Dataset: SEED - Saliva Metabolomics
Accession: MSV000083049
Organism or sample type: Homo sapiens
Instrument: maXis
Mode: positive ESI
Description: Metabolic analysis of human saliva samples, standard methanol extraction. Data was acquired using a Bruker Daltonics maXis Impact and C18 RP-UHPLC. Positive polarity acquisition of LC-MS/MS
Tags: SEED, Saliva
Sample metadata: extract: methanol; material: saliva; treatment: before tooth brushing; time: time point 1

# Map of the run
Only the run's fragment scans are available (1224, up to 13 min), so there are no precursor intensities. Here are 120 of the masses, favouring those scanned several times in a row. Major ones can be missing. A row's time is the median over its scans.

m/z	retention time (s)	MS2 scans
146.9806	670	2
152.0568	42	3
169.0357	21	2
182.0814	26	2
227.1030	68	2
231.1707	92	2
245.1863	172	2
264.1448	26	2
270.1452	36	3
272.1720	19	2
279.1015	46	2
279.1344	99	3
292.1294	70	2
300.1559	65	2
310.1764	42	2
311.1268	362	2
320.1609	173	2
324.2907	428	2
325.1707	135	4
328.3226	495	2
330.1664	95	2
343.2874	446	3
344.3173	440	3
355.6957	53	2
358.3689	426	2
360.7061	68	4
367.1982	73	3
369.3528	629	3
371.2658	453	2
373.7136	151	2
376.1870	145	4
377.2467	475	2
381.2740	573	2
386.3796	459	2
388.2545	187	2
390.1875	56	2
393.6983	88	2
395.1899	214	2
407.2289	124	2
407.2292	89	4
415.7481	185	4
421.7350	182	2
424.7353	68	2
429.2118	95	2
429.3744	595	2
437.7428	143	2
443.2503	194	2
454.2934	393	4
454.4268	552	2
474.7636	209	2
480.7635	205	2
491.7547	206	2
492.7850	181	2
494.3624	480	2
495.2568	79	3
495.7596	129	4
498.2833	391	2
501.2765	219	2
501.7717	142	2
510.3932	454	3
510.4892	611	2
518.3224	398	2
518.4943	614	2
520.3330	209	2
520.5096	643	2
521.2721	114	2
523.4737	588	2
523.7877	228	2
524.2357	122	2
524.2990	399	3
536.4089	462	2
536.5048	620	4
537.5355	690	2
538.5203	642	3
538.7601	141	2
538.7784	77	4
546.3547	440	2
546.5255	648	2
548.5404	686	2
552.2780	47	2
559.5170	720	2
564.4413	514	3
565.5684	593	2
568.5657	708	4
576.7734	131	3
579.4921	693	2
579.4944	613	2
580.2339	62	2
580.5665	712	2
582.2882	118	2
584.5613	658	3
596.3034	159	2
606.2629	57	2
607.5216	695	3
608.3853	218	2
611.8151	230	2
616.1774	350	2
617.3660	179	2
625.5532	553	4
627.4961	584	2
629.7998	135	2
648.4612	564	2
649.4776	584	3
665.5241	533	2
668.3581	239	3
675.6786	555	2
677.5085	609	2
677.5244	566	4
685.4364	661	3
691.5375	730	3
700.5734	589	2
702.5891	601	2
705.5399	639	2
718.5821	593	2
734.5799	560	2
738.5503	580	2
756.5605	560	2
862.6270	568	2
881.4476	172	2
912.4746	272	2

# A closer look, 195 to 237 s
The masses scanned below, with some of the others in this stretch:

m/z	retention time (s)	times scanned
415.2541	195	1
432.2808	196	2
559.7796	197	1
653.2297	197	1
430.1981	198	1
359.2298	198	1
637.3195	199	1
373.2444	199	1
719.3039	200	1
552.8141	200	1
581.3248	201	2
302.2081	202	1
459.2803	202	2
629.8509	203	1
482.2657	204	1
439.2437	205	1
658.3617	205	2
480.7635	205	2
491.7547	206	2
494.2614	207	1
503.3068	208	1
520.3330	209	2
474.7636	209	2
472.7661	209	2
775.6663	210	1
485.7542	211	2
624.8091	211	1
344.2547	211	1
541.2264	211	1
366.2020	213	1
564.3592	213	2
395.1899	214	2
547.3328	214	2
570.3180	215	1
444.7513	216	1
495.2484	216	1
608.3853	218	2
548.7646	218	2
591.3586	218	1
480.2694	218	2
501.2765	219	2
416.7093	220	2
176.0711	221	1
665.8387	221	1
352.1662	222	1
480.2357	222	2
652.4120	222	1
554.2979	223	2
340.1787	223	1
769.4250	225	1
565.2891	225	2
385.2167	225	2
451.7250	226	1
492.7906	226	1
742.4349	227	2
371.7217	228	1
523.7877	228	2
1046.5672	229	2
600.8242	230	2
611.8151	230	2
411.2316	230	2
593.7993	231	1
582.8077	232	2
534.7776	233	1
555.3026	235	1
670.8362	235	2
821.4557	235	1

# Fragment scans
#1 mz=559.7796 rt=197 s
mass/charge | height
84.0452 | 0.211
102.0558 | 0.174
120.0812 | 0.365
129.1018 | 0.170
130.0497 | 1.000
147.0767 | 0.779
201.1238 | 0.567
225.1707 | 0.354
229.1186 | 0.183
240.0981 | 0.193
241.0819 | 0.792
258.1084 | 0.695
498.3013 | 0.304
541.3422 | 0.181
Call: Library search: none. No formula scored well. Fragments with one fitting formula: 147.0767 C5H11N2O3+, 130.0497 C5H8NO3+, 120.0812 C8H10N+, 102.0558 C4H8NO2+, 84.0452 C4H6NO+. Possible markers: 120.0812 (phenylalanine immonium), 84.0452 (glutamate or glutamine fragment).

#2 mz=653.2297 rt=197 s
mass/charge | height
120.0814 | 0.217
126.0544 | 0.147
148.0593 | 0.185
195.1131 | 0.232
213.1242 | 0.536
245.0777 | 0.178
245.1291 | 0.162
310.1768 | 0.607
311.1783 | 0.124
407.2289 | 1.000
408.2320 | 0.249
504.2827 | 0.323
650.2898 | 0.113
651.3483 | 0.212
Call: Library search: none. No formula scored well. Fragments with one fitting formula: 120.0814 C8H10N+. Possible markers: 120.0814 (phenylalanine immonium).

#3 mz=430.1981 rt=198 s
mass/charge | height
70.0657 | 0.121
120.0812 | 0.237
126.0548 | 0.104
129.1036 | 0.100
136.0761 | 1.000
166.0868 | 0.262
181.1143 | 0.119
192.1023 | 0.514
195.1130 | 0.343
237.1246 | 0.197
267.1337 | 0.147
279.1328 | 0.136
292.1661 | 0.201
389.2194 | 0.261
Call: Likely Tyr-Thr-Phe, CC(O)C(NC(=O)C(N)Cc1ccc(O)cc1)C(=O)NC(Cc1ccccc1)C(=O)O or a close isomer (C22H27N3O6, [M+H]+). Estimated probability 0.71. Class: Carboxylic acids and derivatives.
Peaks:
70.0657 C4H8N+
120.0812 C8H10N+
126.0548 C6H8NO2+
129.1036 C6H13N2O+
136.0761 C8H10NO+
166.0868 C9H12NO2+
192.1023 C11H14NO2+
195.1130 C10H15N2O2+
237.1246 C12H17N2O3+ (C10H11NO3 lost)
267.1337 C13H19N2O4+ (C9H9NO2 lost)
292.1661 C15H22N3O3+ (C7H6O3 lost)

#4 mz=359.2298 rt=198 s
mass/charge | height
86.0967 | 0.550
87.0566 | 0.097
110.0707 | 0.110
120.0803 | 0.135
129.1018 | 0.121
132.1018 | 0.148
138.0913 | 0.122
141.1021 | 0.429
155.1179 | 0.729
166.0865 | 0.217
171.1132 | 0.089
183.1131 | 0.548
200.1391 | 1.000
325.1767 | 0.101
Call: Likely formula C16H30N4O5 ([M+H]+, ion C16H31N4O5+). Estimated probability 0.97. Class: Polypeptides.
Peaks:
86.0967 C5H12N+
110.0707 C5H8N3+
120.0803 C8H10N+
129.1018 C6H13N2O+
132.1018 C6H14NO2+
138.0913 C8H12NO+
141.1021 C7H13N2O+
155.1179 C8H15N2O+
166.0865 C9H12NO2+ (C7H19N3O3 lost)
171.1132 C8H15N2O2+ (C8H16N2O3 lost)
183.1131 C9H15N2O2+ (C7H16N2O3 lost)
200.1391 C9H18N3O2+ (C7H13NO3 lost)

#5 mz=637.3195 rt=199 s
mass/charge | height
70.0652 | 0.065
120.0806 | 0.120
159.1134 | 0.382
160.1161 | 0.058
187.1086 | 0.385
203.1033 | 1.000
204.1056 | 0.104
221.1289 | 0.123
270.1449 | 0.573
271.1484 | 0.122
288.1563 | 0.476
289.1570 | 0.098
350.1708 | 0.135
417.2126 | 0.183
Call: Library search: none. No formula scored well. Fragments with one fitting formula: 159.1134 C7H15N2O2+, 120.0806 C8H10N+, 70.0652 C4H8N+.

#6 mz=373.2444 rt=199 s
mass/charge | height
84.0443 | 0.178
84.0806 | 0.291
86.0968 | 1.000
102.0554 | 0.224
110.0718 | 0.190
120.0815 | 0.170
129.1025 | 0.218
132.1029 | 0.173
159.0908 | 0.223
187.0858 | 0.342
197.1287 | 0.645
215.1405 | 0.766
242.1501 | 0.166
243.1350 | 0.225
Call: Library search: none. No formula scored well. Fragments with one fitting formula: 132.1029 C6H14NO2+, 129.1025 C6H13N2O+, 120.0815 C8H10N+, 110.0718 C5H8N3+, 102.0554 C4H8NO2+, 86.0968 C5H12N+, 84.0806 C5H10N+, 84.0443 C4H6NO+. Possible markers: 120.0815 (phenylalanine immonium), 110.0718 (histidine immonium), 86.0968 (leucine or isoleucine immonium).

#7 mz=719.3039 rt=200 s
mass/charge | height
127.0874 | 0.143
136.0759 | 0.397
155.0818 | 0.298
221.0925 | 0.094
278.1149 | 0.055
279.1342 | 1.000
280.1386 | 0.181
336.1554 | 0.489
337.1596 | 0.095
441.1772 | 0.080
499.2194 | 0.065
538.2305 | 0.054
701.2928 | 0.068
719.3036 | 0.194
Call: Likely formula C36H42N6O10 ([M+H]+, ion C36H43N6O10+). Estimated probability 0.91. Class: Polypeptides.
Peaks:
127.0874 C6H11N2O+
136.0759 C8H10NO+
155.0818 C7H11N2O2+
221.0925 C11H13N2O3+
278.1149 C13H16N3O4+
279.1342 C14H19N2O4+
499.2194 C25H31N4O7+
538.2305 C27H32N5O7+ (C9H11NO3 lost)
701.2928 C36H41N6O9+ (H2O lost)
719.3036 precursor
Chance of each structure for C36H42N6O10 [M+H]+:
NC(Cc1ccc(O)cc1)C(=O)NCC(=O)NC(Cc1ccc(O)cc1)C(=O)NCC(=O)N1CCCC1C(=O)NC(Cc1ccc(O)cc1)C(=O)O (in silico) (21%)
none of these (79%)

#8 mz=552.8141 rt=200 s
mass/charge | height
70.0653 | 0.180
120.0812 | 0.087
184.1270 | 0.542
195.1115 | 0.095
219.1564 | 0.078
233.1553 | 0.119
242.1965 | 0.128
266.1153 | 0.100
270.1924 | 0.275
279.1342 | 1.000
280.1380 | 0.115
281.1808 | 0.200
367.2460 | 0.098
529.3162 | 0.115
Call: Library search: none. No formula scored well. Fragments with one fitting formula: 120.0812 C8H10N+, 70.0653 C4H8N+. Possible markers: 70.0653 (proline immonium).

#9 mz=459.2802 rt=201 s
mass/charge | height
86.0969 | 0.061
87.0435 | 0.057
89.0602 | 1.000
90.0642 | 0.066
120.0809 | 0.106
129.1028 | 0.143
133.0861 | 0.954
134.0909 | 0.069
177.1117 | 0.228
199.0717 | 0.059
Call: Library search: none. No formula scored well. Fragments with one fitting formula: 129.1028 C6H13N2O+, 120.0809 C8H10N+, 89.0602 C4H9O2+, 86.0969 C5H12N+. Possible markers: 89.0602 (polyethylene glycol unit).

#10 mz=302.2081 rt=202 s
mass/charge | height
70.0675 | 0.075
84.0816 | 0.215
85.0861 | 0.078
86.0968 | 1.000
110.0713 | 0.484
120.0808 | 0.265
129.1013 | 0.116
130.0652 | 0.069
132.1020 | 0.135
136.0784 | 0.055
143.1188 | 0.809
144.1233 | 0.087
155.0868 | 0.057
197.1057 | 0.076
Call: Likely formula C14H27N3O4 ([M+H]+, ion C14H28N3O4+). Estimated probability 0.97.
Peaks:
84.0816 C5H10N+
86.0968 C5H12N+
110.0713 C5H8N3+ (C9H20O4 lost)
120.0808 C8H10N+
130.0652 C9H8N+
132.1020 C6H14NO2+ (C8H14N2O2 lost)
143.1188 C7H15N2O+ (C7H13NO3 lost)
155.0868 C12H11+

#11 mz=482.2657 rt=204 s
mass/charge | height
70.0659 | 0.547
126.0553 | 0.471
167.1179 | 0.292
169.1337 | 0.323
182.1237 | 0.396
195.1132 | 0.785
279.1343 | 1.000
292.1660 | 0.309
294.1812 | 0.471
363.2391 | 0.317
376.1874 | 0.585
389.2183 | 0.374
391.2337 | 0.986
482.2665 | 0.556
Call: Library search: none. No formula scored well. Fragments with one fitting formula: 126.0553 C6H8NO2+, 70.0659 C4H8N+. Possible markers: 70.0659 (proline immonium).

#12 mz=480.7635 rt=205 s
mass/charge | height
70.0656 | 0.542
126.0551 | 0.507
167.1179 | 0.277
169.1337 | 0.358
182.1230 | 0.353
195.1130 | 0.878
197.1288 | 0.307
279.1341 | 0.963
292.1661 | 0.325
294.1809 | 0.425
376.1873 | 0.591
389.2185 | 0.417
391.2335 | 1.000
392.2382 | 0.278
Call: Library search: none. No formula scored well. Fragments with one fitting formula: 70.0656 C4H8N+. Possible markers: 70.0656 (proline immonium).

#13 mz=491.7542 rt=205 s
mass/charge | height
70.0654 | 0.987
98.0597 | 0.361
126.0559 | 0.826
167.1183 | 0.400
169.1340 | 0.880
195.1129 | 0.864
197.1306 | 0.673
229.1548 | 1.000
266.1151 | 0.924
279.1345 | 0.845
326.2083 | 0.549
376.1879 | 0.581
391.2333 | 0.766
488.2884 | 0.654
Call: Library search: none. No formula scored well. Fragments with one fitting formula: 169.1340 C9H17N2O+, 167.1183 C9H15N2O+, 126.0559 C6H8NO2+, 70.0654 C4H8N+. Possible markers: 70.0654 (proline immonium).

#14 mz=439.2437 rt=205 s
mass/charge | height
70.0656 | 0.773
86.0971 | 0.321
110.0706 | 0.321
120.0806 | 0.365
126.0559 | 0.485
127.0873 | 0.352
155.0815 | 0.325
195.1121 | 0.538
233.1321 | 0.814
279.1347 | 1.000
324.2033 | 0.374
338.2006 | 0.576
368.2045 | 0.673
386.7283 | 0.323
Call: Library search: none. No formula scored well. Fragments with one fitting formula: 127.0873 C6H11N2O+, 126.0559 C6H8NO2+, 120.0806 C8H10N+, 86.0971 C5H12N+, 70.0656 C4H8N+. Possible markers: 120.0806 (phenylalanine immonium), 86.0971 (leucine or isoleucine immonium), 70.0656 (proline immonium).

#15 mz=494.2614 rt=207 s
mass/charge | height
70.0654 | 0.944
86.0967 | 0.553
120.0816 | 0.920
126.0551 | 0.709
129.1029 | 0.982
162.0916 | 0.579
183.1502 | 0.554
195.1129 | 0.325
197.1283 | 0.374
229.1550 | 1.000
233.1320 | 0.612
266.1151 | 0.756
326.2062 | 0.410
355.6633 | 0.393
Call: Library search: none. No formula scored well. Fragments with one fitting formula: 129.1029 C6H13N2O+, 120.0816 C8H10N+, 86.0967 C5H12N+, 70.0654 C4H8N+. Possible markers: 120.0816 (phenylalanine immonium), 86.0967 (leucine or isoleucine immonium), 70.0654 (proline immonium).

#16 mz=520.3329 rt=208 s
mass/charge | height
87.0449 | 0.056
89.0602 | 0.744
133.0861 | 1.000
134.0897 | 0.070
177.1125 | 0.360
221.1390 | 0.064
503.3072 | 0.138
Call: [M+NH4]+, C22H46O12, OCCOCCOCCOCCOCCOCCOCCOCCOCCOCCOCCO, undecaethylene glycol [level 2].
Peaks:
87.0449 C4H7O2+
89.0602 C4H9O2+ (piece *CCOCCO)
133.0861 C6H13O3+ (piece *CCOCCOCCO)
177.1125 C8H17O4+ (piece *CCOCCOCCOCCO)
221.1390 C10H21O5+ (piece *CCOCCOCCOCCOCCO)
503.3072 C22H47O12+ (NH3 lost)

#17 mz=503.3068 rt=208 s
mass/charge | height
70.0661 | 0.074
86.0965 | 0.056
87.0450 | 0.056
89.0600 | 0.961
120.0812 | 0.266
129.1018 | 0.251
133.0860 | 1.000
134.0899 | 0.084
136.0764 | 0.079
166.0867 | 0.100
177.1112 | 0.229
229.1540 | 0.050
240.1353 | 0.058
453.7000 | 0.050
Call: Comes out with scan 16, and the two masses fit one molecule, C22H46O12, as [M+NH4]+ there and [M+H]+ here. From this scan alone: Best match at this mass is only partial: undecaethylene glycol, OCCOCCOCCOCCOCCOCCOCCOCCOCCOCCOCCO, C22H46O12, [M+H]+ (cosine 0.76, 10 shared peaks). No formula scored well. Fragments with one fitting formula: 136.0764 C8H10NO+, 120.0812 C8H10N+, 89.0600 C4H9O2+, 87.0450 C4H7O2+, 86.0965 C5H12N+. Possible markers: 120.0812 (phenylalanine immonium), 89.0600 (polyethylene glycol unit).

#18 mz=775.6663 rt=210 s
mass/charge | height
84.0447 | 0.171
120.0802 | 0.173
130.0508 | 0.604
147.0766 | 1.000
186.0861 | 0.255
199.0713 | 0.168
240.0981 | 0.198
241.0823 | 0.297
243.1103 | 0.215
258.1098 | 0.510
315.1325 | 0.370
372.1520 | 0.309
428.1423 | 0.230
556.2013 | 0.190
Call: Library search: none. No formula scored well. Fragments with one fitting formula: 147.0766 C5H11N2O3+, 130.0508 C5H8NO3+, 84.0447 C4H6NO+. Possible markers: 84.0447 (glutamate or glutamine fragment).

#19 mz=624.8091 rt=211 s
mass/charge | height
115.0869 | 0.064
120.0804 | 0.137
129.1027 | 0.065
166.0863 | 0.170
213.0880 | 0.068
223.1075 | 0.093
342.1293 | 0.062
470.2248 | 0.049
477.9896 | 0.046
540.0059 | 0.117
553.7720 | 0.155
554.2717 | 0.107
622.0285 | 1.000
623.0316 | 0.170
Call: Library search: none. No formula scored well. Fragments with one fitting formula: 129.1027 C6H13N2O+, 115.0869 C5H11N2O+.

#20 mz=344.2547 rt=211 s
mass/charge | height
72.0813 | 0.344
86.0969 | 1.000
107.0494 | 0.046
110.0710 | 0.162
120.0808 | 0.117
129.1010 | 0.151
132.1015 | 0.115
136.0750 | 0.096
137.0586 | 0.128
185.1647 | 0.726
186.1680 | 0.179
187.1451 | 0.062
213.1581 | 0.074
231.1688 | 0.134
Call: Likely formula C17H33N3O4 ([M+H]+, ion C17H34N3O4+). Estimated probability 0.97. Class: Polypeptides.
Peaks:
72.0813 C4H10N+
86.0969 C5H12N+
107.0494 C7H7O+
110.0710 C5H8N3+
120.0808 C8H10N+
132.1015 C6H14NO2+
137.0586 C6H7N3O+•
185.1647 C10H21N2O+ (C7H13NO3 lost)
187.1451 C9H19N2O2+ (C8H15NO2 lost)

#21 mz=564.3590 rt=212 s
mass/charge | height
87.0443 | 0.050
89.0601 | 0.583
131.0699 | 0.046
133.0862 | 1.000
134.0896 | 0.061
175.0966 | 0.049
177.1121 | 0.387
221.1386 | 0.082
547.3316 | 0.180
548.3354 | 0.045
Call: Putatively dodecaethylene glycol (C24H50O13, [M+NH4]+): OCCOCCOCCOCCOCCOCCOCCOCCOCCOCCOCCOCCO Regioisomers cannot be ruled out by MS2.
Peaks:
87.0443 C4H7O2+
89.0601 C4H9O2+ (piece *CCOCCO)
131.0699 C6H11O3+
133.0862 C6H13O3+ (piece *CCOCCOCCO)
175.0966 C8H15O4+
177.1121 C8H17O4+ (piece *CCOCCOCCOCCO)
221.1386 C10H21O5+ (piece *CCOCCOCCOCCOCCO)

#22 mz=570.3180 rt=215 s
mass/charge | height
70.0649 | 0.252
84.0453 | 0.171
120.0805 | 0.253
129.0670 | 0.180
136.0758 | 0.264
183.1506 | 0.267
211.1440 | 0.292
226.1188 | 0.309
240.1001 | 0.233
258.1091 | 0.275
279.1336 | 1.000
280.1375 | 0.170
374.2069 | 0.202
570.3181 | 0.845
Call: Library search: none. No formula scored well. Fragments with one fitting formula: 120.0805 C8H10N+, 84.0453 C4H6NO+, 70.0649 C4H8N+. Possible markers: 120.0805 (phenylalanine immonium), 84.0453 (glutamate or glutamine fragment), 70.0649 (proline immonium).

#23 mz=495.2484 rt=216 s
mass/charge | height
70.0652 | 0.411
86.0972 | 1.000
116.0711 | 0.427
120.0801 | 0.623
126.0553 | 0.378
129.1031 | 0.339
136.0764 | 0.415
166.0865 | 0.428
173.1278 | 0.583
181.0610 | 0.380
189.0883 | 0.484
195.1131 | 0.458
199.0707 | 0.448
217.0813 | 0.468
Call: Ion formula probably C23H35N4O8+. This scan alone may not settle the call. Estimated probability 0.53.
Peaks:
70.0652 C4H8N+
86.0972 C5H12N+
116.0711 C5H10NO2+
126.0553 C6H8NO2+
129.1031 C6H13N2O+
136.0764 C8H10NO+
166.0865 C9H12NO2+
181.0610 C8H9N2O3+
189.0883 C7H13N2O4+
195.1131 C10H15N2O2+

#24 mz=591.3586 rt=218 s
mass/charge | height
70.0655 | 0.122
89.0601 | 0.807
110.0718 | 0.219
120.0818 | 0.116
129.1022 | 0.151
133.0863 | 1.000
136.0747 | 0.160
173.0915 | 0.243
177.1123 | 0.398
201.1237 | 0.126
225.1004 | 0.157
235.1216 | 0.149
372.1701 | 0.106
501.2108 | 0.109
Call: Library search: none. No formula scored well. Fragments with one fitting formula: 133.0863 C6H13O3+, 120.0818 C8H10N+, 110.0718 C5H8N3+, 89.0601 C4H9O2+, 70.0655 C4H8N+. Possible markers: 133.0863 (polyethylene glycol unit), 110.0718 (histidine immonium), 89.0601 (polyethylene glycol unit).

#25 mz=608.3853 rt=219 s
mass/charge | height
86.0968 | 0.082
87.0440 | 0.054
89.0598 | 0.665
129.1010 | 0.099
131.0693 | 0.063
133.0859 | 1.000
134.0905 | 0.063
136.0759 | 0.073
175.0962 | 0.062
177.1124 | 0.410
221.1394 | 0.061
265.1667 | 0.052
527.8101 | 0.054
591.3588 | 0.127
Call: Ion formula C26H58NO14+; adduct and structure open. Estimated probability 0.97. Class: Organooxygen compounds.
Peaks:
87.0440 C4H7O2+
89.0598 C4H9O2+
133.0859 C6H13O3+
175.0962 C8H15O4+
177.1124 C8H17O4+
221.1394 C10H21O5+
265.1667 C12H25O6+
591.3588 C26H55O14+ (NH3 lost)

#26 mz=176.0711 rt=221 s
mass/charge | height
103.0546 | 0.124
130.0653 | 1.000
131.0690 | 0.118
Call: Likely Indole-3-acetic acid, O=C(O)Cc1c[nH]c2ccccc12 (C10H9NO2, [M+H]+). Estimated probability 0.71. Class: Indoles and derivatives.
Peaks:
103.0546 C8H7+ (C2H3NO2 lost)
130.0653 C9H8N+ indolylmethyl (quinolinium)
Chance of each structure for C10H9NO2 [M+H]+:
Indole-3-acetic acid, O=C(O)Cc1c[nH]c2ccccc12 (71%)
none of these (29%)

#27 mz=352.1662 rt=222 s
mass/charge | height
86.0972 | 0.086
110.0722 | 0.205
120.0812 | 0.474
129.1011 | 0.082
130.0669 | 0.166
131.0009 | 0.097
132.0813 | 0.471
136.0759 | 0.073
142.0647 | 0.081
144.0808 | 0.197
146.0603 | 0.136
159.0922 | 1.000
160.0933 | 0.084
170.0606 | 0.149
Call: Formula C20H21N3O3, ion [M+H]+. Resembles Trp-Phe (NC(Cc1c[nH]c2ccccc12)C(=O)NC(Cc1ccccc1)C(=O)O) but not peak for peak; possibly an isomer. (Organic acids and derivatives > Carboxylic acids and derivatives).
Peaks:
110.0722 C5H8N3+
120.0812 C8H10N+
132.0813 C9H10N+
142.0647 C10H8N+
144.0808 C10H10N+
146.0603 C9H8NO+
159.0922 C10H11N2+ (C10H11NO3 lost)
170.0606 C11H8NO+ (C9H14N2O2 lost)

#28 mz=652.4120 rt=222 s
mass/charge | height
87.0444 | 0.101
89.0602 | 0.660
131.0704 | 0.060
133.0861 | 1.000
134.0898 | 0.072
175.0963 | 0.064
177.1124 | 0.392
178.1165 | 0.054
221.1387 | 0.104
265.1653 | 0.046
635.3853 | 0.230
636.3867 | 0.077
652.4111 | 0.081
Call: [M+NH4]+ of C28H58O15. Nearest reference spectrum HO-PEG14-OH, OCCOCCOCCOCCOCCOCCOCCOCCOCCOCCOCCOCCOCCOCCO; the fit is partial, so an isomer is as likely.
Peaks:
87.0444 C4H7O2+
89.0602 C4H9O2+
131.0704 C6H11O3+
133.0861 C6H13O3+
175.0963 C8H15O4+
177.1124 C8H17O4+
221.1387 C10H21O5+
635.3853 C28H59O15+ (NH3 lost)
652.4111 precursor

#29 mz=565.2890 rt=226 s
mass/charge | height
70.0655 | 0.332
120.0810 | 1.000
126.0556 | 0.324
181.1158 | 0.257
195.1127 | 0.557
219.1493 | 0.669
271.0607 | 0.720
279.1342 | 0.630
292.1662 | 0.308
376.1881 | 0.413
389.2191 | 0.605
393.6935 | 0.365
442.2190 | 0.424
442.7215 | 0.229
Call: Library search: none. No formula scored well. Fragments with one fitting formula: 126.0556 C6H8NO2+, 120.0810 C8H10N+, 70.0655 C4H8N+. Possible markers: 120.0810 (phenylalanine immonium), 70.0655 (proline immonium).

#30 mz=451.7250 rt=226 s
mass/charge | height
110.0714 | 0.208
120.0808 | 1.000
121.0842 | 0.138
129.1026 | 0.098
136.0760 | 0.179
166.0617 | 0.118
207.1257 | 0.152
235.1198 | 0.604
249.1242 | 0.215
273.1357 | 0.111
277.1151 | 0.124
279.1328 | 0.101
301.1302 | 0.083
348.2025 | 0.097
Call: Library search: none. No formula scored well. Fragments with one fitting formula: 136.0760 C8H10NO+, 129.1026 C6H13N2O+, 120.0808 C8H10N+, 110.0714 C5H8N3+. Possible markers: 136.0760 (tyrosine immonium), 120.0808 (phenylalanine immonium), 110.0714 (histidine immonium).

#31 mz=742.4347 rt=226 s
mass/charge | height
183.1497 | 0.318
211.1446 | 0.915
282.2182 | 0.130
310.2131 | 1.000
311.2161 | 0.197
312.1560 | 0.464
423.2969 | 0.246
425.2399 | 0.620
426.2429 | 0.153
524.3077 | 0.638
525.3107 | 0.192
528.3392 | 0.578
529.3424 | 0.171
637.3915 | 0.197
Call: Likely formula C34H59N7O11 ([M+H]+, ion C34H60N7O11+). Estimated probability 0.96.
Peaks:
183.1497 C10H19N2O+
211.1446 C11H19N2O2+
282.2182 C15H28N3O2+
310.2131 C16H28N3O3+
312.1560 C14H22N3O5+

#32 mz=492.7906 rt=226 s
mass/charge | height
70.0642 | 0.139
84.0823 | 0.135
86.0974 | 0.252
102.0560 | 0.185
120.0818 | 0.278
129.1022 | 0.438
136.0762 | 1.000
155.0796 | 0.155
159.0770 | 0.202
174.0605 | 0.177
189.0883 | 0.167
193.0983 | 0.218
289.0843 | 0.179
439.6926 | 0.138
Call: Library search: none. No formula scored well. Fragments with one fitting formula: 159.0770 C6H11N2O3+, 136.0762 C8H10NO+, 120.0818 C8H10N+, 102.0560 C4H8NO2+, 86.0974 C5H12N+. Possible markers: 136.0762 (tyrosine immonium), 120.0818 (phenylalanine immonium), 86.0974 (leucine or isoleucine immonium).

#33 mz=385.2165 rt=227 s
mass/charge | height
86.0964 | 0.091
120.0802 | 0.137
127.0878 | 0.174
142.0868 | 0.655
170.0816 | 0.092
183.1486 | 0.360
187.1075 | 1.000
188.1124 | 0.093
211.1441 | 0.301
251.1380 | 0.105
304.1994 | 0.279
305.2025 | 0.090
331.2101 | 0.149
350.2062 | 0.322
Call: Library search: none. No formula scored well. Fragments with one fitting formula: 170.0816 C8H12NO3+, 142.0868 C7H12NO2+, 86.0964 C5H12N+.

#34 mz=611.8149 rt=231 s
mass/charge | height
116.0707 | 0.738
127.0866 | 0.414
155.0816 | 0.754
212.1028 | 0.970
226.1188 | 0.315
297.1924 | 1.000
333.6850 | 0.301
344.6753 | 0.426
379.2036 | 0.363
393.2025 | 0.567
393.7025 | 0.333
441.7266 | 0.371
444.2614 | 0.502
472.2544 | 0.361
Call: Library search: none. No formula scored well. Fragments with one fitting formula: 116.0707 C5H10NO2+.

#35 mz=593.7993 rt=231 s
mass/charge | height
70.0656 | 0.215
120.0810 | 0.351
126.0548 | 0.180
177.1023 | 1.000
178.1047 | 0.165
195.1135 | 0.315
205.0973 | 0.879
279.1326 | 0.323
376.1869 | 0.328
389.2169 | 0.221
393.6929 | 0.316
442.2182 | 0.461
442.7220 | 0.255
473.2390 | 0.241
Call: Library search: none. No formula scored well. Fragments with one fitting formula: 120.0810 C8H10N+, 70.0656 C4H8N+. Possible markers: 120.0810 (phenylalanine immonium), 70.0656 (proline immonium).

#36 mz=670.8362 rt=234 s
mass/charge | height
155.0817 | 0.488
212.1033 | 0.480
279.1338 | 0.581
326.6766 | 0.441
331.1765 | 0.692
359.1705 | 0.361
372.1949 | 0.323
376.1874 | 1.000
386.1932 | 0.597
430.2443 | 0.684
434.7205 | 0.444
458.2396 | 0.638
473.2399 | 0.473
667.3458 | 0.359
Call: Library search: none. No formula scored well.

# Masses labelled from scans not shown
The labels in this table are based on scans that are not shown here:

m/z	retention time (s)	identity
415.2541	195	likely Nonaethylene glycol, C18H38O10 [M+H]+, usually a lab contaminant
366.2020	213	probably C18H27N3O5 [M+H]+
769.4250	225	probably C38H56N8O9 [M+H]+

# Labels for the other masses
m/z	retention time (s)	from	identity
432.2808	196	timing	probably [M+NH4]+ of the molecule that gives 415.2541 (likely Nonaethylene glycol), usually a lab contaminant
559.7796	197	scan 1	unknown
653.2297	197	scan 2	unknown
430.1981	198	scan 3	likely Tyr-Thr-Phe or an isomer, C22H27N3O6 [M+H]+
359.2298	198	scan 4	probably C16H30N4O5 [M+H]+
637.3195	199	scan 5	unknown
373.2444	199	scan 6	unknown
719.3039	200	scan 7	probably C36H42N6O10 [M+H]+
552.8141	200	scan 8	unknown
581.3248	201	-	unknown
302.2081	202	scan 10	probably C14H27N3O4 [M+H]+
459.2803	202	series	probably an ethoxylated polymer, in a series 44.026 Da apart in neutral mass
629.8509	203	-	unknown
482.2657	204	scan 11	unknown
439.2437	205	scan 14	unknown
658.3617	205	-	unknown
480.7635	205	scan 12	unknown
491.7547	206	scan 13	unknown
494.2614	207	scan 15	unknown
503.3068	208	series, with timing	probably [M+H]+ of the molecule that gives 520.3330 (putatively undecaethylene glycol), usually a lab contaminant
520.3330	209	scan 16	putatively undecaethylene glycol, C22H46O12 [M+NH4]+, usually a lab contaminant
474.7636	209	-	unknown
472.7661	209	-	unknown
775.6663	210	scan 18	unknown
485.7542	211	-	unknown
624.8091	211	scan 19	unknown
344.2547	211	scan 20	probably C17H33N3O4 [M+H]+
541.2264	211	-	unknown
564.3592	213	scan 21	putatively dodecaethylene glycol, C24H50O13 [M+NH4]+, usually a lab contaminant
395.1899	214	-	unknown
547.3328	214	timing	probably [M+H]+ of the molecule that gives 564.3592 (putatively dodecaethylene glycol), usually a lab contaminant
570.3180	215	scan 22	unknown
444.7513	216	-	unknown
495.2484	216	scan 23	tentatively C23H35N4O8+
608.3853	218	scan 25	C26H58NO14+
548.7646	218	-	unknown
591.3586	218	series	probably an ethoxylated polymer, in a series 44.026 Da apart in neutral mass
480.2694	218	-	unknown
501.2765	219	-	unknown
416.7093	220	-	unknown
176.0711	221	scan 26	likely Indole-3-acetic acid, C10H9NO2 [M+H]+
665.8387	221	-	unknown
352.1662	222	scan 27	tentatively Trp-Phe or an isomer, C20H21N3O3 [M+H]+
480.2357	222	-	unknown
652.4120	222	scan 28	tentatively HO-PEG14-OH or an isomer, C28H58O15 [M+NH4]+, usually a lab contaminant
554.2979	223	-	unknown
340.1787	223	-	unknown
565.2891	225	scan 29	unknown
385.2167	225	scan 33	unknown
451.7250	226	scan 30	unknown
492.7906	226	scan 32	unknown
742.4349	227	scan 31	probably C34H59N7O11 [M+H]+
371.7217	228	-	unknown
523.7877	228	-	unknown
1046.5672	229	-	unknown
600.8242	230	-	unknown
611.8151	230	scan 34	unknown
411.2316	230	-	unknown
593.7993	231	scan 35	unknown
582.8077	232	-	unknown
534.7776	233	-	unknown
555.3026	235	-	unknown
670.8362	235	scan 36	unknown
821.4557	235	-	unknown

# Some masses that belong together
- At 195 s, 2 masses probably come from one molecule, likely Nonaethylene glycol (C18H38O10), usually a lab contaminant: 415.2541 [M+H]+ and 432.2808 [M+NH4]+.
- At 209 s, 2 masses probably come from one molecule, putatively undecaethylene glycol (C22H46O12), usually a lab contaminant: 520.3330 [M+NH4]+ and 503.3068 [M+H]+.
- At 213 s, 2 masses probably come from one molecule, putatively dodecaethylene glycol (C24H50O13), usually a lab contaminant: 564.3592 [M+NH4]+ and 547.3328 [M+H]+.